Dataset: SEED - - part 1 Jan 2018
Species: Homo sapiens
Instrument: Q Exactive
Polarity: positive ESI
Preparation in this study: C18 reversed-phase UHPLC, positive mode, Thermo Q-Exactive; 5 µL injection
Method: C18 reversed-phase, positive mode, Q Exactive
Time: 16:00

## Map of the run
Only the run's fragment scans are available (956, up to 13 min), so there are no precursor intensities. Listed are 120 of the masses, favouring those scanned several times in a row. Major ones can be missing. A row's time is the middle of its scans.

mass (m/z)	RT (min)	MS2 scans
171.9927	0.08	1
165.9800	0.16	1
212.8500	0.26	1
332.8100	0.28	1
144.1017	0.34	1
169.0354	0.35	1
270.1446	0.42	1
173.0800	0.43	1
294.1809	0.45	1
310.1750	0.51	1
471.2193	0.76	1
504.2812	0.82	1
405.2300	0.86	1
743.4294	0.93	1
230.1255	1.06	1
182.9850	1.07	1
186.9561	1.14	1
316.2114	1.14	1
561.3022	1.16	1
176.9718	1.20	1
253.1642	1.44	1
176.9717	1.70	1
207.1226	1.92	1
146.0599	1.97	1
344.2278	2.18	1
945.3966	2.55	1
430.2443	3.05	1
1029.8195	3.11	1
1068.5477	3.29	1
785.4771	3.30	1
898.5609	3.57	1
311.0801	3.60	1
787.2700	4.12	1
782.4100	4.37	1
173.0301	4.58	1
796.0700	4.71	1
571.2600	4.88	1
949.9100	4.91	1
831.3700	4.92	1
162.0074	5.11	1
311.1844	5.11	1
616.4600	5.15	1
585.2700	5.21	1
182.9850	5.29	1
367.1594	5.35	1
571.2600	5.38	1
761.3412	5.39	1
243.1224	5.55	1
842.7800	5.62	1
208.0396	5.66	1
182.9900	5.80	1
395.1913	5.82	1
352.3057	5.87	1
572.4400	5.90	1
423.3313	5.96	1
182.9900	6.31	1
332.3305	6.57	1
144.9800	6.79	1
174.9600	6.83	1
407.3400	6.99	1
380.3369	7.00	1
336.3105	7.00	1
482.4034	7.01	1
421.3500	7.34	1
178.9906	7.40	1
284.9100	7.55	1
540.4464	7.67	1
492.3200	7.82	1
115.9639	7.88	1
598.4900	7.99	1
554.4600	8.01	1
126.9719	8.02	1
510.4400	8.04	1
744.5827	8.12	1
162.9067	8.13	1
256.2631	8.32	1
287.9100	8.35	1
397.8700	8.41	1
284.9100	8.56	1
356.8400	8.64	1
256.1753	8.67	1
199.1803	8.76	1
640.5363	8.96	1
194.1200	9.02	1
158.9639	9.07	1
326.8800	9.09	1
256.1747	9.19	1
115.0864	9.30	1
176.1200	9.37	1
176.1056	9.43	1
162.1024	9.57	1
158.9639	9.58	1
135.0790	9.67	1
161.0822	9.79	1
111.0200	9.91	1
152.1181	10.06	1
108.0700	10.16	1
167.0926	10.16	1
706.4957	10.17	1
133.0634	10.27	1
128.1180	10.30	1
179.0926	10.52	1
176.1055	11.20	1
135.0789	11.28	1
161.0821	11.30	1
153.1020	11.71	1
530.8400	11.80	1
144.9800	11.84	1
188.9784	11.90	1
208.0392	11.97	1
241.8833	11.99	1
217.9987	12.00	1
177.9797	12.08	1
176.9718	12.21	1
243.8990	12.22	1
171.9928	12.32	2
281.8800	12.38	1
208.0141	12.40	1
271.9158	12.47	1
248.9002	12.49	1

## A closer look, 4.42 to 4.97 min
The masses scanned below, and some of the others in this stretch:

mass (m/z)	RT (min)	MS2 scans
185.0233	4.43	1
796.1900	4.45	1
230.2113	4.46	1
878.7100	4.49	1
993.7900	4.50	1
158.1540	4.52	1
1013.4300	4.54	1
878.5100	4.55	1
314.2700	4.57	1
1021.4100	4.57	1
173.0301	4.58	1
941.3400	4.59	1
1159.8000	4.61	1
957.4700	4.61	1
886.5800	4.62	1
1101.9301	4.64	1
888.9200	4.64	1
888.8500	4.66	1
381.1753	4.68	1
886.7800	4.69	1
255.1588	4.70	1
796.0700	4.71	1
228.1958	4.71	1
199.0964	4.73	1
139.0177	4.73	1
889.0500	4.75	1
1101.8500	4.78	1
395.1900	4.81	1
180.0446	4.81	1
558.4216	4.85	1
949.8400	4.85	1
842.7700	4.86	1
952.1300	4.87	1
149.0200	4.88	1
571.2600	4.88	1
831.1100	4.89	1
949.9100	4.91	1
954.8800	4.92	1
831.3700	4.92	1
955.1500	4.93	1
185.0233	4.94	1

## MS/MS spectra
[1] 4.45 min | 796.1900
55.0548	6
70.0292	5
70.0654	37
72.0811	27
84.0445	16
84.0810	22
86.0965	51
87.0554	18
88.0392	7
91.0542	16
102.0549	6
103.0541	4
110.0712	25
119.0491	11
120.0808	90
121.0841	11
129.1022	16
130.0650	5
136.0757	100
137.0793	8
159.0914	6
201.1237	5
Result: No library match. No confident formula. By mass alone: 159.0914 C10H11N2+, 120.0808 C8H10N+, 102.0549 C4H8NO2+, 91.0542 C7H7+, 88.0392 C3H6NO2+, 87.0554 C3H7N2O+, 86.0965 C5H12N+, 84.0810 C5H10N+, 84.0445 C4H6NO+, 72.0811 C4H10N+, 70.0654 C4H8N+, 70.0292 C3H4NO+, 55.0548 C4H7+. Often a marker: 120.0808 (phenylalanine immonium), 91.0542 (benzyl or tropylium), 86.0965 (leucine or isoleucine immonium); isomers are possible.

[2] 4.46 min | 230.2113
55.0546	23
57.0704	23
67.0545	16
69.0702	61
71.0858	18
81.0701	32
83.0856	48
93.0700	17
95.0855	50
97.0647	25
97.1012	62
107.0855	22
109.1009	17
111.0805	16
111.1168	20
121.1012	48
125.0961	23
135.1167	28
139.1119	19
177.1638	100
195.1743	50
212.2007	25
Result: Composition C13H28NO2+; not identified further. Likely class: Fatty Acyls.
Annotated peaks:
55.0546: C4H7+
57.0704: C4H9+
67.0545: C5H7+
69.0702: C5H9+
71.0858: C5H11+
81.0701: C6H9+
83.0856: C6H11+
93.0700: C7H9+
95.0855: C7H11+
97.0647: C6H9O+
97.1012: C7H13+
107.0855: C8H11+
109.1009: C8H13+
111.0805: C7H11O+
111.1168: C8H15+
121.1012: C9H13+
125.0961: C8H13O+
135.1167: C10H15+
177.1638: C13H21+ (loss of 2 H2O + NH3)
195.1743: C13H23O+ (loss of H2O + NH3)
212.2007: C13H26NO+ (loss of H2O)

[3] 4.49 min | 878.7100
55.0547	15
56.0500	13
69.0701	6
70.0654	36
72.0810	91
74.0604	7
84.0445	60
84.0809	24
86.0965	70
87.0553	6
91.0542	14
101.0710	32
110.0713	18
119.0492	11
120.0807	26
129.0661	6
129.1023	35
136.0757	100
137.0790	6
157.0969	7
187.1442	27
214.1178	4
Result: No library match. No confident formula. By mass alone: 120.0807 C8H10N+, 101.0710 C4H9N2O+, 91.0542 C7H7+, 87.0553 C3H7N2O+, 86.0965 C5H12N+, 84.0809 C5H10N+, 84.0445 C4H6NO+, 74.0604 C3H8NO+, 72.0810 C4H10N+, 70.0654 C4H8N+, 69.0701 C5H9+, 56.0500 C3H6N+, 55.0547 C4H7+. Often a marker: 120.0807 (phenylalanine immonium), 86.0965 (leucine or isoleucine immonium), 84.0809 (lysine or pipecolate immonium); isomers are possible.

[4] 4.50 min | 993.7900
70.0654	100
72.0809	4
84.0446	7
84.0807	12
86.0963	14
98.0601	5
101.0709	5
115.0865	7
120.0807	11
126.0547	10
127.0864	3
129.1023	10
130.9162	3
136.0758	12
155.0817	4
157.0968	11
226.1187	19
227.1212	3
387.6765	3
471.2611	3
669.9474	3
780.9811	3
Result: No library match. No confident formula. By mass alone: 136.0758 C8H10NO+, 120.0807 C8H10N+, 115.0865 C5H11N2O+, 86.0963 C5H12N+, 84.0807 C5H10N+, 84.0446 C4H6NO+, 70.0654 C4H8N+. Often a marker: 70.0654 (proline immonium); isomers are possible.

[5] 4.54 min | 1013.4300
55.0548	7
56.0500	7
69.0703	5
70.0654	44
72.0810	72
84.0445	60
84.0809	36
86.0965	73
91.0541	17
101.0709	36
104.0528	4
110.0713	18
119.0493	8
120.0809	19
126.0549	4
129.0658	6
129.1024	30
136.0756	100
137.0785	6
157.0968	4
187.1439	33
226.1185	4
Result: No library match. No confident formula. By mass alone: 129.1024 C6H13N2O+, 129.0658 C5H9N2O2+, 120.0809 C8H10N+, 101.0709 C4H9N2O+, 91.0541 C7H7+, 86.0965 C5H12N+, 84.0809 C5H10N+, 84.0445 C4H6NO+, 72.0810 C4H10N+, 70.0654 C4H8N+, 69.0703 C5H9+, 56.0500 C3H6N+, 55.0548 C4H7+. Often a marker: 120.0809 (phenylalanine immonium), 91.0541 (benzyl or tropylium), 86.0965 (leucine or isoleucine immonium); isomers are possible.

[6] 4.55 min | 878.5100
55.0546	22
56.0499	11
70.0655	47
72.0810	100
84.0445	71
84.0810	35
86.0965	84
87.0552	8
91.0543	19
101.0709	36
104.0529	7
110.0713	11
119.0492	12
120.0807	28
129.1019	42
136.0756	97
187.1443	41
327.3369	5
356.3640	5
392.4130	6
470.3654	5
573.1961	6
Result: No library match. No confident formula. By mass alone: 120.0807 C8H10N+, 101.0709 C4H9N2O+, 91.0543 C7H7+, 87.0552 C3H7N2O+, 86.0965 C5H12N+, 84.0810 C5H10N+, 84.0445 C4H6NO+, 72.0810 C4H10N+, 70.0655 C4H8N+, 56.0499 C3H6N+, 55.0546 C4H7+. Often a marker: 120.0807 (phenylalanine immonium), 91.0543 (benzyl or tropylium), 86.0965 (leucine or isoleucine immonium); isomers are possible.

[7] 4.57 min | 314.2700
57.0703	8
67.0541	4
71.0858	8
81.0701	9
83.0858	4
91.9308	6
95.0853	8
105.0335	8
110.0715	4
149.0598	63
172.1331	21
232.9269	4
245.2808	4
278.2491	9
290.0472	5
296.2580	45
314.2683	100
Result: Ion formula probably C18H36NO3+.
Annotated peaks:
57.0703: C4H9+
67.0541: C5H7+
71.0858: C5H11+
81.0701: C6H9+
83.0858: C6H11+
95.0853: C7H11+
105.0335: C7H5O+
172.1331: C9H18NO2+
278.2491: C18H32NO+ (loss of 2 H2O)
296.2580: C18H34NO2+ (loss of H2O)
314.2683: C18H36NO3+ (precursor)

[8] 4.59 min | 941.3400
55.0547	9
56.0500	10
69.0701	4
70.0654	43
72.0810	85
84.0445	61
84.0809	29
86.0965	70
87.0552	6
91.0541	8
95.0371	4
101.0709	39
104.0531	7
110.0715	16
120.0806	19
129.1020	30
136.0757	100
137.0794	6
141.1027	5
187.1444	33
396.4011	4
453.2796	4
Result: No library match. No confident formula. By mass alone: 120.0806 C8H10N+, 101.0709 C4H9N2O+, 91.0541 C7H7+, 87.0552 C3H7N2O+, 86.0965 C5H12N+, 84.0809 C5H10N+, 84.0445 C4H6NO+, 72.0810 C4H10N+, 70.0654 C4H8N+, 56.0500 C3H6N+, 55.0547 C4H7+. Often a marker: 120.0806 (phenylalanine immonium), 86.0965 (leucine or isoleucine immonium), 84.0809 (lysine or pipecolate immonium); isomers are possible.

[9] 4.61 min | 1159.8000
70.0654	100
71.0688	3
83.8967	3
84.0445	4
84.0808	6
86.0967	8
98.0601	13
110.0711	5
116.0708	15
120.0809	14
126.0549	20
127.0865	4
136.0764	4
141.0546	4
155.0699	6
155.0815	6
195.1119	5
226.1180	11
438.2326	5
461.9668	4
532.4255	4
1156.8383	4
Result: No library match. No confident formula. By mass alone: 120.0809 C8H10N+, 116.0708 C5H10NO2+, 110.0711 C5H8N3+, 86.0967 C5H12N+, 84.0808 C5H10N+, 70.0654 C4H8N+. Often a marker: 70.0654 (proline immonium); isomers are possible.

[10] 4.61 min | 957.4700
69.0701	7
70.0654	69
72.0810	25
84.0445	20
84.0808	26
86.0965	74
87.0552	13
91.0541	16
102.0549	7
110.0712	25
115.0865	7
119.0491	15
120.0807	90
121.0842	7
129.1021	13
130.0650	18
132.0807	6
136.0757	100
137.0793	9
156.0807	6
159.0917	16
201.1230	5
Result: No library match. No confident formula. By mass alone: 159.0917 C10H11N2+, 156.0807 C11H10N+, 132.0807 C9H10N+, 130.0650 C9H8N+, 120.0807 C8H10N+, 115.0865 C5H11N2O+, 102.0549 C4H8NO2+, 91.0541 C7H7+, 87.0552 C3H7N2O+, 86.0965 C5H12N+, 84.0808 C5H10N+, 84.0445 C4H6NO+, 72.0810 C4H10N+, 70.0654 C4H8N+, 69.0701 C5H9+. Often a marker: 159.0917 (tryptophan immonium), 130.0650 (indole methylene), 120.0807 (phenylalanine immonium); isomers are possible.

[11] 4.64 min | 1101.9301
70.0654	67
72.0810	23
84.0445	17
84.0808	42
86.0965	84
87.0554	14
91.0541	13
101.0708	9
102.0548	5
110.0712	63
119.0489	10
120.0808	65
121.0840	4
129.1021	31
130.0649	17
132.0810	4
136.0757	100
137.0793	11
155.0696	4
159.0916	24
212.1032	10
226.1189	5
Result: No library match. No confident formula. By mass alone: 159.0916 C10H11N2+, 130.0649 C9H8N+, 120.0808 C8H10N+, 102.0548 C4H8NO2+, 101.0708 C4H9N2O+, 91.0541 C7H7+, 87.0554 C3H7N2O+, 86.0965 C5H12N+, 84.0808 C5H10N+, 84.0445 C4H6NO+, 72.0810 C4H10N+, 70.0654 C4H8N+. Often a marker: 159.0916 (tryptophan immonium), 130.0649 (indole methylene), 120.0808 (phenylalanine immonium); isomers are possible.

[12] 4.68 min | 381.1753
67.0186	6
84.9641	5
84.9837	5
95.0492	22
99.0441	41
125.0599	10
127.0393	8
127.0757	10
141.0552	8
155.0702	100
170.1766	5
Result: Likely formula C16H28O10 ([M+H]+, ion C16H29O10+).
Annotated peaks:
67.0186: C4H3O+
95.0492: C6H7O+
99.0441: C5H7O2+
125.0599: C7H9O2+
127.0393: C6H7O3+
127.0757: C7H11O2+
141.0552: C7H9O3+
155.0702: C8H11O3+

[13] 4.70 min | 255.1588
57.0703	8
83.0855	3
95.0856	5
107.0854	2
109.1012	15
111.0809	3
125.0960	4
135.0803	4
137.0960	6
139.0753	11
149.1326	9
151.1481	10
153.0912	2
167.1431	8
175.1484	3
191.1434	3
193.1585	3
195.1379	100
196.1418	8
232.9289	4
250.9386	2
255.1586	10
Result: Likely formula C14H22O4 ([M+H]+, ion C14H23O4+).
Annotated peaks:
57.0703: C4H9+
95.0856: C7H11+
109.1012: C8H13+
125.0960: C8H13O+
137.0960: C9H13O+
139.0753: C8H11O2+
149.1326: C11H17+
151.1481: C11H19+
167.1431: C11H19O+ (loss of C3H4O3)
195.1379: C12H19O2+ (loss of C2H4O2)
255.1586: C14H23O4+ (precursor)

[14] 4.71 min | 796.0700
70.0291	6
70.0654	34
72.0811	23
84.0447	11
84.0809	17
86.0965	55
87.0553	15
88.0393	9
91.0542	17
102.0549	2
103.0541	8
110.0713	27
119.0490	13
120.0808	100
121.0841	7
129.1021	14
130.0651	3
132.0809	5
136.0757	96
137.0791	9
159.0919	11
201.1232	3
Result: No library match. No confident formula. By mass alone: 159.0919 C10H11N2+, 132.0809 C9H10N+, 120.0808 C8H10N+, 103.0541 C8H7+, 91.0542 C7H7+, 88.0393 C3H6NO2+, 87.0553 C3H7N2O+, 86.0965 C5H12N+, 84.0809 C5H10N+, 84.0447 C4H6NO+, 72.0811 C4H10N+, 70.0654 C4H8N+, 70.0291 C3H4NO+. Often a marker: 120.0808 (phenylalanine immonium), 91.0542 (benzyl or tropylium), 86.0965 (leucine or isoleucine immonium); isomers are possible.

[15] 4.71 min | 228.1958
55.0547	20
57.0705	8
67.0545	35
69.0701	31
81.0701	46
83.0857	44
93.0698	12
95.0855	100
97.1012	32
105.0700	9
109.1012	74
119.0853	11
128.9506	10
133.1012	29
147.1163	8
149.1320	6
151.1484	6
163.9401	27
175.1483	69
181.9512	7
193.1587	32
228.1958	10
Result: Composition C13H26NO2+; not identified further. Likely class: Fatty Acyls.
Annotated peaks:
55.0547: C4H7+
57.0705: C4H9+
67.0545: C5H7+
69.0701: C5H9+
81.0701: C6H9+
83.0857: C6H11+
93.0698: C7H9+
95.0855: C7H11+
97.1012: C7H13+
105.0700: C8H9+
109.1012: C8H13+
119.0853: C9H11+
133.1012: C10H13+
147.1163: C11H15+
149.1320: C11H17+
151.1484: C11H19+ (loss of C2H7NO2)
175.1483: C13H19+ (loss of 2 H2O + NH3)
193.1587: C13H21O+ (loss of H2O + NH3)
228.1958: C13H26NO2+ (precursor)

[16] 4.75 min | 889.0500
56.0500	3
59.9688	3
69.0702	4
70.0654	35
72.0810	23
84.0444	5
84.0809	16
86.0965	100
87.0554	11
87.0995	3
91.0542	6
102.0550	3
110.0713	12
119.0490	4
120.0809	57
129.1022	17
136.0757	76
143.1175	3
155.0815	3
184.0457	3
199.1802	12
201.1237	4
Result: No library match. No confident formula. By mass alone: 120.0809 C8H10N+, 91.0542 C7H7+, 87.0554 C3H7N2O+, 86.0965 C5H12N+, 84.0809 C5H10N+, 84.0444 C4H6NO+, 72.0810 C4H10N+, 70.0654 C4H8N+. Often a marker: 120.0809 (phenylalanine immonium), 86.0965 (leucine or isoleucine immonium), 84.0809 (lysine or pipecolate immonium); isomers are possible.

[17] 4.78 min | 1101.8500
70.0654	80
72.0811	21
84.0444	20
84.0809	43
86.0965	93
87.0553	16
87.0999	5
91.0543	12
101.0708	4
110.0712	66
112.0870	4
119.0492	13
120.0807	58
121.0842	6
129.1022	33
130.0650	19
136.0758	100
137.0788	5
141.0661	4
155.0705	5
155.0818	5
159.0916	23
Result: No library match. No confident formula. By mass alone: 159.0916 C10H11N2+, 155.0705 C8H11O3+, 136.0758 C8H10NO+, 130.0650 C9H8N+, 120.0807 C8H10N+, 91.0543 C7H7+, 87.0553 C3H7N2O+, 86.0965 C5H12N+, 84.0809 C5H10N+, 84.0444 C4H6NO+, 72.0811 C4H10N+, 70.0654 C4H8N+. Often a marker: 159.0916 (tryptophan immonium), 136.0758 (tyrosine immonium), 130.0650 (indole methylene); isomers are possible.

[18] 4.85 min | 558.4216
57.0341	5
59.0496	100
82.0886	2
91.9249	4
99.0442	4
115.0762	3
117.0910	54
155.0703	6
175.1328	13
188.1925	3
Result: C27H56O10, seen as [M+NH4]+; assigned to PPG (9), CC(O)COC(C)COC(C)COC(C)COC(C)COC(C)COC(C)COC(C)COC(C)CO. Likely class: Organooxygen compounds.
Annotated peaks:
57.0341: C3H5O+
59.0496: C3H7O+
117.0910: C6H13O2+
155.0703: C8H11O3+
175.1328: C9H19O3+
Candidates for C27H56O10 [M+NH4]+, with the chance of each:
PPG (9), CC(O)COC(C)COC(C)COC(C)COC(C)COC(C)COC(C)COC(C)COC(C)CO (0.97)
not listed (0.03)

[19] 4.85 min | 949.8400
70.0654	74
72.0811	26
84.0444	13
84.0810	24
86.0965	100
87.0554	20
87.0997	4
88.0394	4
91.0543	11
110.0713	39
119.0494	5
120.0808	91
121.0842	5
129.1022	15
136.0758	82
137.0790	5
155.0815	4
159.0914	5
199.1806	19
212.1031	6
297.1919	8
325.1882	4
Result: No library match. No confident formula. By mass alone: 159.0914 C10H11N2+, 136.0758 C8H10NO+, 120.0808 C8H10N+, 91.0543 C7H7+, 87.0554 C3H7N2O+, 86.0965 C5H12N+, 84.0810 C5H10N+, 84.0444 C4H6NO+, 72.0811 C4H10N+, 70.0654 C4H8N+. Often a marker: 136.0758 (tyrosine immonium), 120.0808 (phenylalanine immonium), 86.0965 (leucine or isoleucine immonium); isomers are possible.

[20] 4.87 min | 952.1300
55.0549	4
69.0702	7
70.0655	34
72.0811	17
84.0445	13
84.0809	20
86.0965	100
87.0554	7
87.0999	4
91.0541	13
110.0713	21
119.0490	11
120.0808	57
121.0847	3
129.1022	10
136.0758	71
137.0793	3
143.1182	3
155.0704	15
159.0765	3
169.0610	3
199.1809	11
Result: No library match. No confident formula. By mass alone: 155.0704 C8H11O3+, 136.0758 C8H10NO+, 120.0808 C8H10N+, 91.0541 C7H7+, 87.0554 C3H7N2O+, 86.0965 C5H12N+, 84.0809 C5H10N+, 84.0445 C4H6NO+, 72.0811 C4H10N+, 70.0655 C4H8N+, 69.0702 C5H9+. Often a marker: 136.0758 (tyrosine immonium), 120.0808 (phenylalanine immonium), 86.0965 (leucine or isoleucine immonium); isomers are possible.

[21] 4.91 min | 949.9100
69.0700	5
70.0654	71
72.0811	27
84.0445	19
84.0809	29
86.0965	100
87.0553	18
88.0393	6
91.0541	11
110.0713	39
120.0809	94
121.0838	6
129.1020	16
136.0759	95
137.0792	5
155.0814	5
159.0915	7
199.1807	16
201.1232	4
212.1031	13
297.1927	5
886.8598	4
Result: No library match. No confident formula. By mass alone: 159.0915 C10H11N2+, 136.0759 C8H10NO+, 120.0809 C8H10N+, 91.0541 C7H7+, 88.0393 C3H6NO2+, 87.0553 C3H7N2O+, 86.0965 C5H12N+, 84.0809 C5H10N+, 84.0445 C4H6NO+, 72.0811 C4H10N+, 70.0654 C4H8N+, 69.0700 C5H9+. Often a marker: 136.0759 (tyrosine immonium), 120.0809 (phenylalanine immonium), 86.0965 (leucine or isoleucine immonium); isomers are possible.

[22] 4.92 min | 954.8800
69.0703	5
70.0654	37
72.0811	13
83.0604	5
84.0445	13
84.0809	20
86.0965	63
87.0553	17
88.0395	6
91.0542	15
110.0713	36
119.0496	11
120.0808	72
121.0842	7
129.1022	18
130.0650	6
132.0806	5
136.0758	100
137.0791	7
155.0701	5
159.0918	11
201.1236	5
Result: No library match. No confident formula. By mass alone: 159.0918 C10H11N2+, 136.0758 C8H10NO+, 130.0650 C9H8N+, 120.0808 C8H10N+, 91.0542 C7H7+, 88.0395 C3H6NO2+, 87.0553 C3H7N2O+, 86.0965 C5H12N+, 84.0809 C5H10N+, 84.0445 C4H6NO+, 72.0811 C4H10N+, 70.0654 C4H8N+. Often a marker: 136.0758 (tyrosine immonium), 120.0808 (phenylalanine immonium), 86.0965 (leucine or isoleucine immonium); isomers are possible.

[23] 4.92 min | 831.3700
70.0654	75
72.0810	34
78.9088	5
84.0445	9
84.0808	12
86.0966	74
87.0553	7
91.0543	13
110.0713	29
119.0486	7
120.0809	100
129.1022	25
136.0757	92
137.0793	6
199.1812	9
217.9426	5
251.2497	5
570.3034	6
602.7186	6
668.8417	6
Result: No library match. No confident formula. By mass alone: 120.0809 C8H10N+, 91.0543 C7H7+, 87.0553 C3H7N2O+, 86.0966 C5H12N+, 84.0808 C5H10N+, 84.0445 C4H6NO+, 72.0810 C4H10N+, 70.0654 C4H8N+. Often a marker: 120.0809 (phenylalanine immonium), 86.0966 (leucine or isoleucine immonium), 70.0654 (proline immonium); isomers are possible.

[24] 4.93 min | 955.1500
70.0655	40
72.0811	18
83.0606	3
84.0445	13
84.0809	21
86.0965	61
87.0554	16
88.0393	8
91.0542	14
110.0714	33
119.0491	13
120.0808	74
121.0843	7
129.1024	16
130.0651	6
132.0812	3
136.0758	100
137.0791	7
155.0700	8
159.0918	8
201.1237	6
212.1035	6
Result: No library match. No confident formula. By mass alone: 159.0918 C10H11N2+, 136.0758 C8H10NO+, 130.0651 C9H8N+, 129.1024 C6H13N2O+, 120.0808 C8H10N+, 91.0542 C7H7+, 88.0393 C3H6NO2+, 87.0554 C3H7N2O+, 86.0965 C5H12N+, 84.0809 C5H10N+, 84.0445 C4H6NO+, 72.0811 C4H10N+, 70.0655 C4H8N+. Often a marker: 136.0758 (tyrosine immonium), 120.0808 (phenylalanine immonium), 86.0965 (leucine or isoleucine immonium); isomers are possible.

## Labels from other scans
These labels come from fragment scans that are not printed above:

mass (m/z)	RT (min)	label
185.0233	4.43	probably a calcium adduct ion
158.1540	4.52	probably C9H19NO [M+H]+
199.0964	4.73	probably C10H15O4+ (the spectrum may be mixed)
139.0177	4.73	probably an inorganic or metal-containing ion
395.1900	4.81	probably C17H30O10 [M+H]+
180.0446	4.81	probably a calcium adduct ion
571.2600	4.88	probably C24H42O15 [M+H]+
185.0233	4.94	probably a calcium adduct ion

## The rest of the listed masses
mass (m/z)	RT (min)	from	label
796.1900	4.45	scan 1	unknown
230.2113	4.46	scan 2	C13H28NO2+
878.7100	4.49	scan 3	unknown
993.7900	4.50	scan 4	unknown
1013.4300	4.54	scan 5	unknown
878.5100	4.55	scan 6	unknown
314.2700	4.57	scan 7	tentatively C18H36NO3+
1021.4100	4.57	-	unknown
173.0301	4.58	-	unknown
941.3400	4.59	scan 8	unknown
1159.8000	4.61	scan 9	unknown
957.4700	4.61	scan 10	unknown
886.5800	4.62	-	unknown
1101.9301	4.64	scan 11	unknown
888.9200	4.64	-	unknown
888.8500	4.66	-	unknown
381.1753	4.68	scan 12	probably C16H28O10 [M+H]+
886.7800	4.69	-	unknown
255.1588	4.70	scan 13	probably C14H22O4 [M+H]+
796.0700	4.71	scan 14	unknown
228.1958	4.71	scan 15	C13H26NO2+
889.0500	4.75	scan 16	unknown
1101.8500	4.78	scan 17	unknown
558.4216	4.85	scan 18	PPG (9), C27H56O10 [M+NH4]+, usually a lab contaminant
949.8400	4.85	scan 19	unknown
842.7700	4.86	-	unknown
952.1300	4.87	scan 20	unknown
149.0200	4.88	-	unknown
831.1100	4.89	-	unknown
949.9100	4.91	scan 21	unknown
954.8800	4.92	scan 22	unknown
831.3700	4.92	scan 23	unknown
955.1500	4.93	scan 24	unknown